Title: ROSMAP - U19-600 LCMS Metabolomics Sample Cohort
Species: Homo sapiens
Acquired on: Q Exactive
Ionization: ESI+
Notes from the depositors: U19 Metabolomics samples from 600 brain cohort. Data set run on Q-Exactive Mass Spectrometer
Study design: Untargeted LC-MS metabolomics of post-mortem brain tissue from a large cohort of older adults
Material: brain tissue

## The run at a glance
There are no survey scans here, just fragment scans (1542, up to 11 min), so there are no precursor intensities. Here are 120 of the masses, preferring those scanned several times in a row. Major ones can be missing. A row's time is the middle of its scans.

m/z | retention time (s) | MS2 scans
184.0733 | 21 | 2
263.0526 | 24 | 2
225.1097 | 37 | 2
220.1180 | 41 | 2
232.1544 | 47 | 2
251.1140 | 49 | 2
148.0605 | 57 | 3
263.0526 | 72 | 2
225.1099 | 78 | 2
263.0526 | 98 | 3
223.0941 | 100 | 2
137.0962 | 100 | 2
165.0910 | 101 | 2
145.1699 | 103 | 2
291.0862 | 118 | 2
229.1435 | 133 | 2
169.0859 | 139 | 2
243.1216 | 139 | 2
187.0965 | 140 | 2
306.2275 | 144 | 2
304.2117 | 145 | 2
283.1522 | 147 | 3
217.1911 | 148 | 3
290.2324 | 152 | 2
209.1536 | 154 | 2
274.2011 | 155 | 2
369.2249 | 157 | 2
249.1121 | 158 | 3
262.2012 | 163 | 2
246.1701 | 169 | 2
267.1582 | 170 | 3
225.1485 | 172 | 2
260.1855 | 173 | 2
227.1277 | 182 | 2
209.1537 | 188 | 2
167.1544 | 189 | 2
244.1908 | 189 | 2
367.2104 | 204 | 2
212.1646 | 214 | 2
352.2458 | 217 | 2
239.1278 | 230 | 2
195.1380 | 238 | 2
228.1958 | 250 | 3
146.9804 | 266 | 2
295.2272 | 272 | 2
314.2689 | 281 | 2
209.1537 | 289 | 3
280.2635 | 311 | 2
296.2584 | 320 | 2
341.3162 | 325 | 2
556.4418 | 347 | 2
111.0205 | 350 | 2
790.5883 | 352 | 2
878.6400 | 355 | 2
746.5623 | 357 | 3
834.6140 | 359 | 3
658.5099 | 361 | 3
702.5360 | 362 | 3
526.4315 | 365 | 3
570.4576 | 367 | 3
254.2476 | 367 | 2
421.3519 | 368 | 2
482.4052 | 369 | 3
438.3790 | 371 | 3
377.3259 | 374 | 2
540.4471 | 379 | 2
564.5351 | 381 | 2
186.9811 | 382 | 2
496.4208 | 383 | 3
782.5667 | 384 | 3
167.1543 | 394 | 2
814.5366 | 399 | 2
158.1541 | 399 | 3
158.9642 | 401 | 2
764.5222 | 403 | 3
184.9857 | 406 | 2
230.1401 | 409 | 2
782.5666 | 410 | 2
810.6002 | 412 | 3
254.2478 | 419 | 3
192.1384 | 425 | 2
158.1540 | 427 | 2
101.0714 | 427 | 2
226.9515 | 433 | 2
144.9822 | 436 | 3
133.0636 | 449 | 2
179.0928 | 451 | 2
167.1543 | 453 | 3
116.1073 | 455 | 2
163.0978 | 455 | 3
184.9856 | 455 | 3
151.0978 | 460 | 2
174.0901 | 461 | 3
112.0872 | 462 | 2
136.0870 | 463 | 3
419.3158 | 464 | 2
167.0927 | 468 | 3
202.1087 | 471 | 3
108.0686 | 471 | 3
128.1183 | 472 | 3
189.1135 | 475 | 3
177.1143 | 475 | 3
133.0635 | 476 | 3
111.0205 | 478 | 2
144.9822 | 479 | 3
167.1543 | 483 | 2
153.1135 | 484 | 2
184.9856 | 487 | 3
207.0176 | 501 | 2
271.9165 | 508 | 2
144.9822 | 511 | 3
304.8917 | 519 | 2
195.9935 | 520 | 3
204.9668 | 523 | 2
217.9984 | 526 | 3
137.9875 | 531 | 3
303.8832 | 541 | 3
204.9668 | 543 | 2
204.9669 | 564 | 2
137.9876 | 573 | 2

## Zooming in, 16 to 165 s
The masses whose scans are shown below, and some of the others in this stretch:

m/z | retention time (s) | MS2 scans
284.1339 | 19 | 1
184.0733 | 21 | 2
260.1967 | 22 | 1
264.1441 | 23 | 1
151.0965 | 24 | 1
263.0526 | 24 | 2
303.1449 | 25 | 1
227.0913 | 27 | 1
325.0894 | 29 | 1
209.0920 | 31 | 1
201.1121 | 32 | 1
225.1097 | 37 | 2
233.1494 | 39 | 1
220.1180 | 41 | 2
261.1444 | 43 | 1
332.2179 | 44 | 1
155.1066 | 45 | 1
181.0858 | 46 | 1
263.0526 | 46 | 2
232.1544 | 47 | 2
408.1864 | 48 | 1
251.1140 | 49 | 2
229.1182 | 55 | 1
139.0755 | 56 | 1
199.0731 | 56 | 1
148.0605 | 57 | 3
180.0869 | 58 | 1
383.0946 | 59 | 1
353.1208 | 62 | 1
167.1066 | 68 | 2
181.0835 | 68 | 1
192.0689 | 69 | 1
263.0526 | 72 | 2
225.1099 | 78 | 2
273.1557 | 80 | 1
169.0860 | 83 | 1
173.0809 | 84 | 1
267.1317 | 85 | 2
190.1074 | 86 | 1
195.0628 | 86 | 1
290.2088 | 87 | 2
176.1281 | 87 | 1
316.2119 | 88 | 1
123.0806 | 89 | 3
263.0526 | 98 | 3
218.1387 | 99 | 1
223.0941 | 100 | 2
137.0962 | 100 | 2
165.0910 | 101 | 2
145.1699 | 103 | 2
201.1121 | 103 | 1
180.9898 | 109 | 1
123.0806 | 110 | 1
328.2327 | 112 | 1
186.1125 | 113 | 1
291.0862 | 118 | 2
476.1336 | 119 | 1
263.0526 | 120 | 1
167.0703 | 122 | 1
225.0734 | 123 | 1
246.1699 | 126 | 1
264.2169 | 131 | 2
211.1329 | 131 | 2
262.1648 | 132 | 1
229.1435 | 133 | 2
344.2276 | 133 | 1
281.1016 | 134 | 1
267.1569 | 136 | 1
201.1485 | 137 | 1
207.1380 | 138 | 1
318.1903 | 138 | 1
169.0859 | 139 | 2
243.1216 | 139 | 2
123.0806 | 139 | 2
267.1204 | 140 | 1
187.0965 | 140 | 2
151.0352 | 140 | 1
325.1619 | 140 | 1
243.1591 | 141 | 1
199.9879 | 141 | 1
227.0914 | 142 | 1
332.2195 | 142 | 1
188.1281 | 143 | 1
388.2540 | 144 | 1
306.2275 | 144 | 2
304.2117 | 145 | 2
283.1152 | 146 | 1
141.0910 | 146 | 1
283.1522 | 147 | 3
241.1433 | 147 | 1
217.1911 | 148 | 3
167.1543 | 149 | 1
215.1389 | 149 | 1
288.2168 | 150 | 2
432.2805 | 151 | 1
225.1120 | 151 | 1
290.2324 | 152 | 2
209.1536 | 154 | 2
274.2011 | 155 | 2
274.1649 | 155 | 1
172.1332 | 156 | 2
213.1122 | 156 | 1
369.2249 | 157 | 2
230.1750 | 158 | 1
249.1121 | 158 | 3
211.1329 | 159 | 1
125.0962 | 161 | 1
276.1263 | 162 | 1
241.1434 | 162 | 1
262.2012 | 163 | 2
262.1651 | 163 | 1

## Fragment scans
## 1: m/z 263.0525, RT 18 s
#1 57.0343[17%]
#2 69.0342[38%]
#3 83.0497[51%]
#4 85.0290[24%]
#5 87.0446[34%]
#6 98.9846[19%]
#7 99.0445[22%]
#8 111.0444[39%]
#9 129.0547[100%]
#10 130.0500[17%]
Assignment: [M+H]+ of C6H15O9P; best candidate, uncertain: Sorbitol-6-phosphate, O=P(O)(O)OCC(O)C(O)C(O)C(O)CO. Likely class: Organic phosphoric acids and derivatives.
Annotated peaks:
  57.0343 C3H5O+
  69.0342 C4H5O+
  83.0497 C5H7O+
  85.0290 C4H5O2+
  87.0446 C4H7O2+
  98.9846 H4O4P+
  99.0445 C5H7O2+
  111.0444 C6H7O2+
  129.0547 C6H9O3+
Structure candidates for C6H15O9P [M+H]+, most likely first:
  0.63 Sorbitol-6-phosphate, O=P(O)(O)OCC(O)C(O)C(O)C(O)CO
  0.12 O=P(O)(O)OC(CO)C(O)C(O)C(O)CO
  0.25 not listed

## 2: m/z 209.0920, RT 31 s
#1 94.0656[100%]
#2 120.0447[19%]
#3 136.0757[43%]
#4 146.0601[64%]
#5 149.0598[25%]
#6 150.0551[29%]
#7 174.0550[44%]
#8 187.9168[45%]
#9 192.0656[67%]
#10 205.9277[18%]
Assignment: [M+H]+ of C10H12N2O3. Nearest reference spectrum Kynurenine, Nc1ccccc1C(=O)CC(N)C(=O)O; the fit is partial, so an isomer is as likely. Belongs to Organooxygen compounds.
Annotated peaks:
  94.0656 C6H8N+
  120.0447 C7H6NO+
  136.0757 C8H10NO+
  146.0601 C9H8NO+
  150.0551 C8H8NO2+
  174.0550 C10H8NO2+
  192.0656 C10H10NO3+

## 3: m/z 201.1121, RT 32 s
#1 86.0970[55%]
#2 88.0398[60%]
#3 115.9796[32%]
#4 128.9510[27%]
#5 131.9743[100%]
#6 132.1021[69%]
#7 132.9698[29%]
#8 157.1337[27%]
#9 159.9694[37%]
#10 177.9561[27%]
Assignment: Small ions: 132.1021 C6H14NO2+. Formula: undetermined. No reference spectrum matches.

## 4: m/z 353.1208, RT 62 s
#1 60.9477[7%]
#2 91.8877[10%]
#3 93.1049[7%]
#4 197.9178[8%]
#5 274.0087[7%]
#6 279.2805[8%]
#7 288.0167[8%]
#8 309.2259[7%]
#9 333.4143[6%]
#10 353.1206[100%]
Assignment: The ion is C15H22NaO8+. This ion alone may not settle the call.

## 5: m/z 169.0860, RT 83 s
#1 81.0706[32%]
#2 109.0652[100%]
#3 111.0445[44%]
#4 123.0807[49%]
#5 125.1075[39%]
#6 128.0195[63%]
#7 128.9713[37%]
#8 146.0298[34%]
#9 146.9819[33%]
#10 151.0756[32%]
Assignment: Ion C9H13O3+, likely [M+H]+ of C9H12O3; structure open.
Annotated peaks:
  81.0706 C6H9+
  109.0652 C7H9O+
  111.0445 C6H7O2+
  123.0807 C8H11O+
  151.0756 C9H11O2+
Structure candidates for C9H12O3 [M+H]+, most likely first:
  0.10 3,5-dimethyl-5-(2-oxopropyl)furan-2-one, CC(=O)CC1(C)C=C(C)C(=O)O1
  0.09 3-methyl-2-(3-oxobutyl)-2H-furan-5-one, CC(=O)CCC1OC(=O)C=C1C
  0.06 CC(=O)CCC1=C(C)COC1=O (in silico)
  0.75 not listed

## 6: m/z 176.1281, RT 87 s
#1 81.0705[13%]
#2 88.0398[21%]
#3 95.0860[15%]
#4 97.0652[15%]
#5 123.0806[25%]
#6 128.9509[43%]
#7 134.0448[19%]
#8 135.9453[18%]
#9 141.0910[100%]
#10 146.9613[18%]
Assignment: The ion is C8H18NO3+.
Annotated peaks:
  81.0705 C6H9+
  95.0860 C7H11+
  97.0652 C6H9O+
  123.0806 C8H11O+
  141.0910 C8H13O2+

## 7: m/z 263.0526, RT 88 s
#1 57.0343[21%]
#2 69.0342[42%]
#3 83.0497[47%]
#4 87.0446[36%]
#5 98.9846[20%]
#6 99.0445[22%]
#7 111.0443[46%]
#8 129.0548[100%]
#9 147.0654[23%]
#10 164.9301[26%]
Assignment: [M+H]+ of C6H15O9P; best candidate, uncertain: Sorbitol-6-phosphate, O=P(O)(O)OCC(O)C(O)C(O)C(O)CO. Likely class: Organic phosphoric acids and derivatives.
Annotated peaks:
  57.0343 C3H5O+
  69.0342 C4H5O+
  83.0497 C5H7O+
  87.0446 C4H7O2+
  98.9846 H4O4P+
  99.0445 C5H7O2+
  111.0443 C6H7O2+
  129.0548 C6H9O3+
Structure candidates for C6H15O9P [M+H]+, most likely first:
  0.64 Sorbitol-6-phosphate, O=P(O)(O)OCC(O)C(O)C(O)C(O)CO
  0.12 O=P(O)(O)OC(CO)C(O)C(O)C(O)CO
  0.24 not listed

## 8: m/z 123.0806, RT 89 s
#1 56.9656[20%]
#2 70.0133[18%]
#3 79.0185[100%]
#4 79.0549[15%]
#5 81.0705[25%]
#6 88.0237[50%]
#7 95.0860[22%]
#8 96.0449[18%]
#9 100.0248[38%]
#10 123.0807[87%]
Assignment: Ion C8H11O+, likely [M+H]+ of C8H10O; structure open.
Annotated peaks:
  79.0185 C5H3O+
  79.0549 C6H7+
  81.0705 C6H9+
  95.0860 C7H11+
  123.0807 precursor

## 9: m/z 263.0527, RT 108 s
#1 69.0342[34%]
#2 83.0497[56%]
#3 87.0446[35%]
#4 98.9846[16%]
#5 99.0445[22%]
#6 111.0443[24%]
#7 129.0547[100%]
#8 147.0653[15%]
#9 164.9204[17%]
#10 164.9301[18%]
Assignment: C6H15O9P, [M+H]+: Sorbitol-6-phosphate or an isomer (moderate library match). O=P(O)(O)OCC(O)C(O)C(O)C(O)CO. (Organooxygen compounds).
Annotated peaks:
  69.0342 C4H5O+
  83.0497 C5H7O+
  87.0446 C4H7O2+
  98.9846 H4O4P+
  99.0445 C5H7O2+
  111.0443 C6H7O2+
  129.0547 C6H9O3+

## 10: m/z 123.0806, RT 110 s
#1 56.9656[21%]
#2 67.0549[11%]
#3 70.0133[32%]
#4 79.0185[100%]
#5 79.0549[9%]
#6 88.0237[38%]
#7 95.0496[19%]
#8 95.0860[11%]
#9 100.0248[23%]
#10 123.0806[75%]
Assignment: Ion C8H11O+, likely [M+H]+ of C8H10O; structure open.
Annotated peaks:
  67.0549 C5H7+
  79.0185 C5H3O+
  79.0549 C6H7+
  95.0496 C6H7O+
  95.0860 C7H11+
  123.0806 precursor

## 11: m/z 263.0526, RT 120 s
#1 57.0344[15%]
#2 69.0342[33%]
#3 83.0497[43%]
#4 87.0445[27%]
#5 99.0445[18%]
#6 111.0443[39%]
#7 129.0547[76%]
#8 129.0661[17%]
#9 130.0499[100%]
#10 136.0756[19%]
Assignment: [M+H]+ of C6H15O9P; best candidate, uncertain: Sorbitol-6-phosphate, O=P(O)(O)OCC(O)C(O)C(O)C(O)CO.
Annotated peaks:
  57.0344 C3H5O+
  69.0342 C4H5O+
  83.0497 C5H7O+
  87.0445 C4H7O2+
  99.0445 C5H7O2+
  111.0443 C6H7O2+
  129.0547 C6H9O3+
Structure candidates for C6H15O9P [M+H]+, most likely first:
  0.62 Sorbitol-6-phosphate, O=P(O)(O)OCC(O)C(O)C(O)C(O)CO
  0.12 O=P(O)(O)OC(CO)C(O)C(O)C(O)CO
  0.26 not listed

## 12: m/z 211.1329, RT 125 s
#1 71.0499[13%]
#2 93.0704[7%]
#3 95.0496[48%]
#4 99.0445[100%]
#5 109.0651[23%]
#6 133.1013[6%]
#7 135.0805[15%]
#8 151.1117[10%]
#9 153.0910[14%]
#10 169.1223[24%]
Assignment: The ion is C12H19O3+.
Annotated peaks:
  71.0499 C4H7O+
  93.0704 C7H9+
  95.0496 C6H7O+
  99.0445 C5H7O2+
  109.0651 C7H9O+
  133.1013 C10H13+
  135.0805 C9H11O+
  151.1117 C10H15O+
  153.0910 C9H13O2+
  169.1223 C10H17O2+

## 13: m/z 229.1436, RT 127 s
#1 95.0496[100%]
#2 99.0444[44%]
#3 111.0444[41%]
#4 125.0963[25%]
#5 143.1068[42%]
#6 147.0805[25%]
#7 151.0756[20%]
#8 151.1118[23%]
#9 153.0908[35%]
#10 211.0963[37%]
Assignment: Ion C12H21O4+, likely [M+H]+ of C12H20O4; structure open.
Annotated peaks:
  95.0496 C6H7O+
  99.0444 C5H7O2+
  111.0444 C6H7O2+
  125.0963 C8H13O+
  143.1068 C8H15O2+
  147.0805 C10H11O+
  151.0756 C9H11O2+
  151.1118 C10H15O+
  153.0908 C9H13O2+

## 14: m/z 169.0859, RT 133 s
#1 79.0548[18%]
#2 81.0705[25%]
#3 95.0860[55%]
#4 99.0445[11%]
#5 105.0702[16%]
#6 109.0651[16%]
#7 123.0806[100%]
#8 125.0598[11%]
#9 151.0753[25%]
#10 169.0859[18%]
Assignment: The ion is C9H13O3+.
Annotated peaks:
  79.0548 C6H7+
  81.0705 C6H9+
  95.0860 C7H11+
  99.0445 C5H7O2+
  105.0702 C8H9+
  109.0651 C7H9O+
  123.0806 C8H11O+
  125.0598 C7H9O2+
  151.0753 C9H11O2+
  169.0859 precursor

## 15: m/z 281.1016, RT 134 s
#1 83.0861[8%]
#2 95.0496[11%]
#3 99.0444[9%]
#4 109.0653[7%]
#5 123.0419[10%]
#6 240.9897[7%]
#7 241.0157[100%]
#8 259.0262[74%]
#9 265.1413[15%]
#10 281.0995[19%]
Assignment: The ion is C14H17O6+. A better scan would help confirm this. Some main peaks are unassigned, so the spectrum may be mixed.

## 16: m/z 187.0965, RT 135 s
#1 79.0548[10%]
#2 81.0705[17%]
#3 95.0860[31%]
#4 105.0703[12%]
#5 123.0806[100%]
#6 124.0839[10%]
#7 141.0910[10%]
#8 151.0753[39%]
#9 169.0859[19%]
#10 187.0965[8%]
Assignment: Ion C9H15O4+, likely [M+H]+ of C9H14O4; structure open.
Annotated peaks:
  79.0548 C6H7+
  81.0705 C6H9+
  95.0860 C7H11+
  105.0703 C8H9+
  123.0806 C8H11O+
  141.0910 C8H13O2+
  151.0753 C9H11O2+
  169.0859 C9H13O3+
  187.0965 precursor

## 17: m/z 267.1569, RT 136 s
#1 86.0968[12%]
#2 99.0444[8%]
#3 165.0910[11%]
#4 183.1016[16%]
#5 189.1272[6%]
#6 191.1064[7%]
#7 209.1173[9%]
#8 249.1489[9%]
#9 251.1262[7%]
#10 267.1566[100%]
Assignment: Small ions: 99.0444 C5H7O2+, 86.0968 C5H12N+. Formula: undetermined. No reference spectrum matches.

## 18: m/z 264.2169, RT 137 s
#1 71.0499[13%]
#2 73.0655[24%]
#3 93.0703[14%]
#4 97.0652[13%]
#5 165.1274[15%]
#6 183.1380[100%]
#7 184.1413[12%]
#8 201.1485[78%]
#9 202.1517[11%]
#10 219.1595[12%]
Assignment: The ion is C13H30NO4+.
Annotated peaks:
  71.0499 C4H7O+
  73.0655 C4H9O+
  93.0703 C7H9+
  97.0652 C6H9O+
  165.1274 C11H17O+
  183.1380 C11H19O2+
  201.1485 C11H21O3+
  219.1595 C11H23O4+

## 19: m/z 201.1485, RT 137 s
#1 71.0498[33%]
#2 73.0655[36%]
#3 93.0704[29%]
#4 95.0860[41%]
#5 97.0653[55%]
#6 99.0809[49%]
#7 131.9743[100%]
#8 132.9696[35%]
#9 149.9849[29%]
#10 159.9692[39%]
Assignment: Small ions: 99.0809 C6H11O+, 97.0653 C6H9O+, 95.0860 C7H11+. Formula: undetermined. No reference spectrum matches.

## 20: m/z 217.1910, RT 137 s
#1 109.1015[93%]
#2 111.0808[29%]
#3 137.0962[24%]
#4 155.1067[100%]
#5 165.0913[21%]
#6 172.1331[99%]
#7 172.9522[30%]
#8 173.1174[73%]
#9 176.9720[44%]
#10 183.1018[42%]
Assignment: Tentative composition C11H25N2O2+. Some main peaks are unassigned, so the spectrum may be mixed.

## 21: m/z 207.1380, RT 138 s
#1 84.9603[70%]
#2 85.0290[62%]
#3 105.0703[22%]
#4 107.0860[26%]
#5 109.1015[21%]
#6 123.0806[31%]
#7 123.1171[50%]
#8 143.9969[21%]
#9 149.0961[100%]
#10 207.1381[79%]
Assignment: Ion C13H19O2+, likely [M+H]+ of C13H18O2; structure open.
Annotated peaks:
  85.0290 C4H5O2+
  105.0703 C8H9+
  107.0860 C8H11+
  109.1015 C8H13+
  123.0806 C8H11O+
  123.1171 C9H15+
  149.0961 C10H13O+
  207.1381 precursor

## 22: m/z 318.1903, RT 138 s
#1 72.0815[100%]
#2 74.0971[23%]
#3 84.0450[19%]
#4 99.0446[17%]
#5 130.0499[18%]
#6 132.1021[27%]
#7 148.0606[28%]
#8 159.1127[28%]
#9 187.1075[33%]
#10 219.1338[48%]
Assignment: A weak lead: CAR 8:1;O2, C15H27NO6, [M+H]+. A better scan would help confirm this.
Annotated peaks:
  72.0815 C4H10N+
  74.0971 C4H12N+
  84.0450 C4H6NO+
  99.0446 C5H7O2+
  130.0499 C5H8NO3+
  132.1021 C6H14NO2+
  148.0606 C5H10NO4+

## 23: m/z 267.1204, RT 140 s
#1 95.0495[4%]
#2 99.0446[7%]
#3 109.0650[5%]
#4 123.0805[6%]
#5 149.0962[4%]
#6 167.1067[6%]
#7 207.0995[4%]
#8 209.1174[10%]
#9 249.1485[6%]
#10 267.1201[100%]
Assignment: Ion C12H20NaO5+, likely [M+Na]+ of C12H20O5; structure open.
Annotated peaks:
  95.0495 C6H7O+
  99.0446 C5H7O2+
  109.0650 C7H9O+
  123.0805 C8H11O+
  149.0962 C10H13O+
  167.1067 C10H15O2+
  207.0995 C10H16NaO3+
  209.1174 C12H17O3+
  267.1201 precursor

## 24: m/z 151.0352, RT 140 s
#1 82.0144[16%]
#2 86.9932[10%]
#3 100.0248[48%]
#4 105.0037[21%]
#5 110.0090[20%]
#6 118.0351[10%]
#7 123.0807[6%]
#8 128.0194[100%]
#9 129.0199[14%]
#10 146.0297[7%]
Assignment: Probably not a sample metabolite as such: magnesium adduct ion, MgC5H7N2O2+.

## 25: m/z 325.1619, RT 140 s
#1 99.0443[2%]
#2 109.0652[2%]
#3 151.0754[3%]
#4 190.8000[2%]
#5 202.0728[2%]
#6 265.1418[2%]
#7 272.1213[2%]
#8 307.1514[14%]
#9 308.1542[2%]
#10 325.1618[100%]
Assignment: Tentative composition C15H26NaO6+.

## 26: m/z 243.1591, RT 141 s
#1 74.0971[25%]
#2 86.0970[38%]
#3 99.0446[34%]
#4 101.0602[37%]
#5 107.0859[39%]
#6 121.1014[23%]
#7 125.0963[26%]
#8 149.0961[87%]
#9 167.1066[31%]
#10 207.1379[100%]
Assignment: Precursor loses 2 H2O to 207.1379. Small ions: 125.0963 C8H13O+, 121.1014 C9H13+, 107.0859 C8H11+, 101.0602 C5H9O2+, 99.0446 C5H7O2+, 86.0970 C5H12N+, 74.0971 C4H12N+. Formula: undetermined. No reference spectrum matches.

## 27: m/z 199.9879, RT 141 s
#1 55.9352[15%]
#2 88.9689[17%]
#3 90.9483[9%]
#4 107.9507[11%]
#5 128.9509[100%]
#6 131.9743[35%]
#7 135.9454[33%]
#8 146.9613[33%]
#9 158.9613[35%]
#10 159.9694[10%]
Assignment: Likely inorganic or metal-containing ion.

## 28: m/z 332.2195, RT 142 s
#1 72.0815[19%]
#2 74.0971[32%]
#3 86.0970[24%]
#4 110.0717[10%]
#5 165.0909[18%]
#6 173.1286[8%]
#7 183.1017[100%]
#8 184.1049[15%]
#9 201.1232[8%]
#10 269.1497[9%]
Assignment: Small ions: 173.1286 C8H17N2O2+, 110.0717 C5H8N3+, 86.0970 C5H12N+, 74.0971 C4H12N+. Formula: undetermined. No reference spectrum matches.

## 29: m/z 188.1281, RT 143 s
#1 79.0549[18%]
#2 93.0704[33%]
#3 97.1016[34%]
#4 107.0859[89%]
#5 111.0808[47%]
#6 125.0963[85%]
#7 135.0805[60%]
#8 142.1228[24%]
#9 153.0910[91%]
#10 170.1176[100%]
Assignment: [M+H]+ of C9H17NO3; best candidate, uncertain: 9-amino-9-oxononanoic acid, NC(=O)CCCCCCCC(=O)O. Likely class: Fatty Acyls.
Annotated peaks:
  79.0549 C6H7+
  93.0704 C7H9+
  97.1016 C7H13+
  107.0859 C8H11+
  111.0808 C7H11O+
  125.0963 C8H13O+
  135.0805 C9H11O+
  142.1228 C8H16NO+
  153.0910 C9H13O2+
  170.1176 C9H16NO2+
Structure candidates for C9H17NO3 [M+H]+, most likely first:
  0.51 9-amino-9-oxononanoic acid, NC(=O)CCCCCCCC(=O)O
  0.07 8-amino-7-oxononanoic acid, CC(N)C(=O)CCCCCC(=O)O
  0.05 8-amino-2-methyl-8-oxooctanoic acid, CC(CCCCCC(N)=O)C(=O)O
  0.37 not listed

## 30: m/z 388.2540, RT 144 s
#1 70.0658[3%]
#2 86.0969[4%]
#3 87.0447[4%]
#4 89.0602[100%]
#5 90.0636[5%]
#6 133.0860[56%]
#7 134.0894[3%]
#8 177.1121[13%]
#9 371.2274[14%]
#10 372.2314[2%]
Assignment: Likely Octaethylene glycol, OCCOCCOCCOCCOCCOCCOCCOCCO (C16H34O9, [M+NH4]+). Likely class: Organooxygen compounds.
Annotated peaks:
  87.0447 C4H7O2+
  89.0602 C4H9O2+ (*CCOCCO)
  133.0860 C6H13O3+ (*CCOCCOCCO)
  177.1121 C8H17O4+ (*CCOCCOCCOCCO)
Structure candidates for C16H34O9 [M+NH4]+, most likely first:
  0.89 Octaethylene glycol, OCCOCCOCCOCCOCCOCCOCCOCCO
  0.11 not listed

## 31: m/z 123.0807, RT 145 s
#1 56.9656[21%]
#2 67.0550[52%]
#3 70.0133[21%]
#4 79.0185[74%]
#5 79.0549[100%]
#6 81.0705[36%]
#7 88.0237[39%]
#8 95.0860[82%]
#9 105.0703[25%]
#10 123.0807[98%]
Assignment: Ion C8H11O+, likely [M+H]+ of C8H10O; structure open.
Annotated peaks:
  67.0550 C5H7+
  79.0185 C5H3O+
  79.0549 C6H7+
  81.0705 C6H9+
  95.0860 C7H11+
  105.0703 C8H9+
  123.0807 precursor

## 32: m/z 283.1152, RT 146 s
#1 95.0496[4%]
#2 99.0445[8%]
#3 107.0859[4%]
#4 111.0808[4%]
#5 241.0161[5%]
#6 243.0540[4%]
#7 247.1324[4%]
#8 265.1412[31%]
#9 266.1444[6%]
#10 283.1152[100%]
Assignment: The ion is C12H20NaO6+. This ion alone may not settle the call.

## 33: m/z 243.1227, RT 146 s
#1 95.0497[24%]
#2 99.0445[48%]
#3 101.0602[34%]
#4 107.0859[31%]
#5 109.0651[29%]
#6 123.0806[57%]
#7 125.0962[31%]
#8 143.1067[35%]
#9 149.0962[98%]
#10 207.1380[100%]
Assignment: Ion C12H19O5+, likely [M+H]+ of C12H18O5; structure open.
Annotated peaks:
  95.0497 C6H7O+
  99.0445 C5H7O2+
  101.0602 C5H9O2+
  107.0859 C8H11+
  109.0651 C7H9O+
  123.0806 C8H11O+
  125.0962 C8H13O+
  143.1067 C8H15O2+
  149.0962 C10H13O+

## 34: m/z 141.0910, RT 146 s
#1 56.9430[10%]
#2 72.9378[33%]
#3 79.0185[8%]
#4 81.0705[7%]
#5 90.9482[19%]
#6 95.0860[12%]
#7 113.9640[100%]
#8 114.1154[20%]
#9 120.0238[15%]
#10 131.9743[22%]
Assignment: The ion is C8H13O2+. A better scan would help confirm this. Some main peaks are unassigned, so the spectrum may be mixed.

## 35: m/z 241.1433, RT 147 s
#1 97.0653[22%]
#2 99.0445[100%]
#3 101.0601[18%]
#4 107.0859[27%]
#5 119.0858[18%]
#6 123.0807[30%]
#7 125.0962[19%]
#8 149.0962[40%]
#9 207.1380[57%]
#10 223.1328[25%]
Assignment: The ion is C13H21O4+.
Annotated peaks:
  97.0653 C6H9O+
  99.0445 C5H7O2+
  101.0601 C5H9O2+
  107.0859 C8H11+
  119.0858 C9H11+
  123.0807 C8H11O+
  125.0962 C8H13O+
  149.0962 C10H13O+
  223.1328 C13H19O3+

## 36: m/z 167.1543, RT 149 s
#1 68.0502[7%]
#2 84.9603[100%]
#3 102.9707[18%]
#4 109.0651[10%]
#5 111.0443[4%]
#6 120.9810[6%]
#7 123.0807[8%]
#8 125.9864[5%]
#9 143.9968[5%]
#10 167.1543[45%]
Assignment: The ion is C10H19N2+. This ion alone may not settle the call. Some main peaks are unassigned, so the spectrum may be mixed.

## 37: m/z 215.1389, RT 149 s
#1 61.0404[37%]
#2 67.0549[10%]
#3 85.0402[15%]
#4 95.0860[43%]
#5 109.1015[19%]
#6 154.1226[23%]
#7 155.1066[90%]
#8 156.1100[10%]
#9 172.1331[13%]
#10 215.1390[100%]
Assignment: [M+H]+ of C10H18N2O3; best candidate, uncertain: Dethiobiotin, CC1NC(=O)NC1CCCCCC(=O)O.
Annotated peaks:
  67.0549 C5H7+
  85.0402 C3H5N2O+
  95.0860 C7H11+
  109.1015 C8H13+
  154.1226 C9H16NO+
  155.1066 C9H15O2+
  172.1331 C9H18NO2+
  215.1390 precursor
Structure candidates for C10H18N2O3 [M+H]+, most likely first:
  0.58 Dethiobiotin, CC1NC(=O)NC1CCCCCC(=O)O
  0.42 not listed

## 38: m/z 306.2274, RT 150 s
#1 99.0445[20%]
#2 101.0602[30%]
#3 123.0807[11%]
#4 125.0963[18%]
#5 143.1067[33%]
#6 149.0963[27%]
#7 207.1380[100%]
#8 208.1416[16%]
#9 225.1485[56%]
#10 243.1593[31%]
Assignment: Ion C15H32NO5+, likely [M+NH4]+ of C15H28O5; structure open.
Annotated peaks:
  99.0445 C5H7O2+
  101.0602 C5H9O2+
  123.0807 C8H11O+
  125.0963 C8H13O+
  143.1067 C8H15O2+
  149.0963 C10H13O+
  207.1380 C13H19O2+
  225.1485 C13H21O3+
  243.1593 C13H23O4+

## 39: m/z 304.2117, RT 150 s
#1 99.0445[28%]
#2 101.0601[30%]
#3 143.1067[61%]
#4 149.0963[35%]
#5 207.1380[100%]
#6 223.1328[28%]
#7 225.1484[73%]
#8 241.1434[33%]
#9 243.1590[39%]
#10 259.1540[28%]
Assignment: Tentative composition C15H30NO5+.
Annotated peaks:
  99.0445 C5H7O2+
  101.0601 C5H9O2+
  143.1067 C8H15O2+
  149.0963 C10H13O+
  207.1380 C13H19O2+
  223.1328 C13H19O3+
  225.1484 C13H21O3+
  241.1434 C13H21O4+
  243.1590 C13H23O4+
  259.1540 C13H23O5+

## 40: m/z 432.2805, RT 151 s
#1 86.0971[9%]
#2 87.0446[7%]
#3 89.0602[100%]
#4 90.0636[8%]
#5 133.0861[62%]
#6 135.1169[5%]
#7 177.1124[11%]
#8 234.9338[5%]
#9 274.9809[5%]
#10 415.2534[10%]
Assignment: Likely Nonaethylene glycol, OCCOCCOCCOCCOCCOCCOCCOCCOCCO (C18H38O10, [M+NH4]+). Likely class: Organooxygen compounds.
Annotated peaks:
  87.0446 C4H7O2+
  89.0602 C4H9O2+ (*CCOCCO)
  133.0861 C6H13O3+ (*CCOCCOCCO)
  135.1169 C10H15+
  177.1124 C8H17O4+ (*CCOCCOCCOCCO)
Structure candidates for C18H38O10 [M+NH4]+, most likely first:
  0.85 Nonaethylene glycol, OCCOCCOCCOCCOCCOCCOCCOCCOCCO
  0.15 not listed

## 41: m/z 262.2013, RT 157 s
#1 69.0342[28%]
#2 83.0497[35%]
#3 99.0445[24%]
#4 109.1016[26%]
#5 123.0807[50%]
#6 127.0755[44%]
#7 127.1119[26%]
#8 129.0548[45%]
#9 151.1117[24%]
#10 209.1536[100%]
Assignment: Ion C13H28NO4+, likely [M+NH4]+ of C13H24O4; structure open.
Annotated peaks:
  69.0342 C4H5O+
  83.0497 C5H7O+
  99.0445 C5H7O2+
  109.1016 C8H13+
  123.0807 C8H11O+
  127.0755 C7H11O2+
  127.1119 C8H15O+
  129.0548 C6H9O3+
  151.1117 C10H15O+
  209.1536 C13H21O2+

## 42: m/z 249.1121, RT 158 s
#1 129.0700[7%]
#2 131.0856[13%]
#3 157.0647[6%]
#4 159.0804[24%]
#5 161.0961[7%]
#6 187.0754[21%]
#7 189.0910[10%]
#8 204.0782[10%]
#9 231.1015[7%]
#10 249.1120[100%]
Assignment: The ion is C14H17O4+.
Annotated peaks:
  129.0700 C10H9+
  131.0856 C10H11+
  157.0647 C11H9O+
  159.0804 C11H11O+
  161.0961 C11H13O+
  187.0754 C12H11O2+
  189.0910 C12H13O2+
  204.0782 C12H12O3+•
  231.1015 C14H15O3+
  249.1120 precursor

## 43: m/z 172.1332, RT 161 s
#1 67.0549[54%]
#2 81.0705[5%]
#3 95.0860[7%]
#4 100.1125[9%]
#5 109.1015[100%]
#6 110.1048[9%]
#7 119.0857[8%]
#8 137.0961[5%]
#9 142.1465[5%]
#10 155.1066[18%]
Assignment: Ion C9H18NO2+, likely [M+NH4]+ of C9H14O2; structure open.
Annotated peaks:
  67.0549 C5H7+
  81.0705 C6H9+
  95.0860 C7H11+
  109.1015 C8H13+
  119.0857 C9H11+
  137.0961 C9H13O+
  155.1066 C9H15O2+

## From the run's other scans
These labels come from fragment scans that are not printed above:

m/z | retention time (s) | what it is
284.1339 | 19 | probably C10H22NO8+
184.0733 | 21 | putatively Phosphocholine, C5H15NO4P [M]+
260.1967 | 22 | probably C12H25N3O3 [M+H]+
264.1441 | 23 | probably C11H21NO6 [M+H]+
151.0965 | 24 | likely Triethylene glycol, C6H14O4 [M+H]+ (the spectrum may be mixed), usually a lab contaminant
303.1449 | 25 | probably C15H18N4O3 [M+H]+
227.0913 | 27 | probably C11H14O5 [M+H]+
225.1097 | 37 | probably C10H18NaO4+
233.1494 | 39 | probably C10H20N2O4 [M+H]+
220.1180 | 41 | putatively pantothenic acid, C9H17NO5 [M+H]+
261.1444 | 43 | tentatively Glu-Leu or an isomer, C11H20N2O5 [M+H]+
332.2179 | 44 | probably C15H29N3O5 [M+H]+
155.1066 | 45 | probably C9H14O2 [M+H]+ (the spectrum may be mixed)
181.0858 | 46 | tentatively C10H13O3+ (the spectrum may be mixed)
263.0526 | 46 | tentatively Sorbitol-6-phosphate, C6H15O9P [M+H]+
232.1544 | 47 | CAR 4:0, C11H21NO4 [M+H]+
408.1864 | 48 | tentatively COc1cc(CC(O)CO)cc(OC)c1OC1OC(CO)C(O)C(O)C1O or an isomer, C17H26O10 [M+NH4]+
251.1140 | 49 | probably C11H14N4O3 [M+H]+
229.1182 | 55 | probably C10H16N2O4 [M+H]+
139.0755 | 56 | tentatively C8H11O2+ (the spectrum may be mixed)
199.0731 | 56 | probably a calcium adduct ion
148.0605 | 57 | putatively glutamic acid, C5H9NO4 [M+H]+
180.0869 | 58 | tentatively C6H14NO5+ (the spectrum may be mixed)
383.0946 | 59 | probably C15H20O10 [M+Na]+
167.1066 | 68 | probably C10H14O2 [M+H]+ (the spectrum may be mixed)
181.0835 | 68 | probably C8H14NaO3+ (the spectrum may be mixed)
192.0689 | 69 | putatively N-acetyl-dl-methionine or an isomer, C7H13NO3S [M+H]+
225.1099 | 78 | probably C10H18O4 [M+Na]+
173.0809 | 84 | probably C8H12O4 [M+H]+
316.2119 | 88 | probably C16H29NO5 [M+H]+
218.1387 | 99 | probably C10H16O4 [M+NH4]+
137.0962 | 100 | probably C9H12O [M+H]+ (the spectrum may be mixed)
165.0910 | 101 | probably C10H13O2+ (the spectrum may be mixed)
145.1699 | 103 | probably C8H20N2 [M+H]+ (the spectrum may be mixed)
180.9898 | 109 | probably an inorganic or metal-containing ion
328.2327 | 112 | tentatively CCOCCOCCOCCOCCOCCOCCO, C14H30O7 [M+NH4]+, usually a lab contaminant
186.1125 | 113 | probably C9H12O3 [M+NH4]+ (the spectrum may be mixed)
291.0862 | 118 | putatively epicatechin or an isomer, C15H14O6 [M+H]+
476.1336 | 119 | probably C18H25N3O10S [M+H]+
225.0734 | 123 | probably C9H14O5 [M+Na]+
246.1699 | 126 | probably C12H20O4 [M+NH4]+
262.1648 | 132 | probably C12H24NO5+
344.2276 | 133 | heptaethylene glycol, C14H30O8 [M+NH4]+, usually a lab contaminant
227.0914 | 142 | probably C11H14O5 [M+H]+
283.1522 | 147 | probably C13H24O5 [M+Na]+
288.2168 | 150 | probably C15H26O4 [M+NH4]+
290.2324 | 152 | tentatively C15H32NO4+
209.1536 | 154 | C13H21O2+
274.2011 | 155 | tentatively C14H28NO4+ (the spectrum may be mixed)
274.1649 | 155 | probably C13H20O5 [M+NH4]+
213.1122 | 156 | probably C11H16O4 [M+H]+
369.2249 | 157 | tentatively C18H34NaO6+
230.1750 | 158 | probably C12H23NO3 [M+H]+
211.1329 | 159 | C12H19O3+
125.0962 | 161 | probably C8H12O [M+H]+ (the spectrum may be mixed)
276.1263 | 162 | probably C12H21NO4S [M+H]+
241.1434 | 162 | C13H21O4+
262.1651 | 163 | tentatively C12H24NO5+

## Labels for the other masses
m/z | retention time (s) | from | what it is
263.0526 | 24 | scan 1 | tentatively Sorbitol-6-phosphate, C6H15O9P [M+H]+
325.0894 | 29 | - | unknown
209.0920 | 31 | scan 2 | tentatively Kynurenine or an isomer, C10H12N2O3 [M+H]+
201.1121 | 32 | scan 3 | unknown
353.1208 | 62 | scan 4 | probably C15H22NaO8+
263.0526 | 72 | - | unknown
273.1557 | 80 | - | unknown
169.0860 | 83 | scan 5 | probably C9H12O3 [M+H]+
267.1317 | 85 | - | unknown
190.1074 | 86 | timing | probably [M+NH4]+ of the molecule that gives 173.0809 (C8H12O4)
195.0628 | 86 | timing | probably [M+Na]+ of the molecule that gives 173.0809 (C8H12O4)
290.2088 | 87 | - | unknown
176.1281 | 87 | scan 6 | C8H18NO3+
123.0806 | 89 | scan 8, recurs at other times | probably C8H10O [M+H]+ (perhaps background, or a peak's tail)
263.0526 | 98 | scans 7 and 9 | tentatively Sorbitol-6-phosphate, C6H15O9P [M+H]+
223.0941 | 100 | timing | probably [M+Na]+ of the molecule that gives 218.1387 (C10H16O4)
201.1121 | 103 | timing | probably [M+H]+ of the molecule that gives 218.1387 (C10H16O4)
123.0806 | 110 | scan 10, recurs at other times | probably C8H10O [M+H]+ (perhaps background, or a peak's tail)
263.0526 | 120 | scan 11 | tentatively Sorbitol-6-phosphate, C6H15O9P [M+H]+
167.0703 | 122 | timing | probably [M+H-2H2O]+ of the molecule that gives 225.0734 (C9H14O5)
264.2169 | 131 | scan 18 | C13H30NO4+
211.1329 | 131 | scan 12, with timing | probably [M+H-H2O]+ of the molecule that gives 229.1435 (C12H20O4)
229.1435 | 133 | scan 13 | probably C12H20O4 [M+H]+
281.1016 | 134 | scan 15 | probably C14H17O6+ (the spectrum may be mixed)
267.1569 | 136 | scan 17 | unknown
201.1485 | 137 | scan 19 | unknown
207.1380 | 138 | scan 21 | probably C13H18O2 [M+H]+
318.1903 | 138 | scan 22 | tentatively CAR 8:1;O2, C15H27NO6 [M+H]+
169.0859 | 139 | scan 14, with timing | probably [M+H-H2O]+ of the molecule that gives 187.0965 (C9H14O4)
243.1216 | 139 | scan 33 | probably C12H18O5 [M+H]+
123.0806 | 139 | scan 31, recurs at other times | probably C8H10O [M+H]+ (perhaps background, or a peak's tail)
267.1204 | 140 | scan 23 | probably C12H20O5 [M+Na]+
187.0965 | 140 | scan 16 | probably C9H14O4 [M+H]+
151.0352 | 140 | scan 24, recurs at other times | probably a magnesium adduct ion (perhaps background, or a peak's tail)
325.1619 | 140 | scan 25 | tentatively C15H26NaO6+
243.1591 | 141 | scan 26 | unknown
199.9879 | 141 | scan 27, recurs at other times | probably an inorganic or metal-containing ion (perhaps background, or a peak's tail)
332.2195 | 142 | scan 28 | unknown
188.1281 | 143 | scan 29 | tentatively 9-amino-9-oxononanoic acid, C9H17NO3 [M+H]+
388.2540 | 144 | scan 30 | likely Octaethylene glycol, C16H34O9 [M+NH4]+, usually a lab contaminant
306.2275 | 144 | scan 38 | probably C15H28O5 [M+NH4]+
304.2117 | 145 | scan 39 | tentatively C15H30NO5+
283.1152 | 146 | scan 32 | probably C12H20NaO6+
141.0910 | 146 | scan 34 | probably C8H13O2+ (the spectrum may be mixed)
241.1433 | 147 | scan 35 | C13H21O4+
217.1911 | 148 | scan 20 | tentatively C11H25N2O2+ (the spectrum may be mixed)
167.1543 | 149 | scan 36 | probably C10H19N2+ (the spectrum may be mixed)
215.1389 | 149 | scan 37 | tentatively Dethiobiotin, C10H18N2O3 [M+H]+
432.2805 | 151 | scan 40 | likely Nonaethylene glycol, C18H38O10 [M+NH4]+, usually a lab contaminant
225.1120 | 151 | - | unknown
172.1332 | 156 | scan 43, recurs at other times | probably C9H14O2 [M+NH4]+ (perhaps background, or a peak's tail)
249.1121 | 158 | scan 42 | C14H17O4+
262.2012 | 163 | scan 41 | probably C13H24O4 [M+NH4]+

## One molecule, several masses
- At 84 s, 3 masses probably come from one molecule, C8H12O4: 173.0809 [M+H]+, 195.0628 [M+Na]+ and 190.1074 [M+NH4]+.
- At 99 s, 3 masses probably come from one molecule, C10H16O4: 218.1387 [M+NH4]+, 201.1121 [M+H]+ and 223.0941 [M+Na]+.
- At 123 s, 2 masses probably come from one molecule, C9H14O5: 225.0734 [M+Na]+ and 167.0703 [M+H-2H2O]+.
- At 133 s, 2 masses probably come from one molecule, C12H20O4: 229.1435 [M+H]+ and 211.1329 [M+H-H2O]+.
- At 140 s, 2 masses probably come from one molecule, C9H14O4: 187.0965 [M+H]+ and 169.0859 [M+H-H2O]+.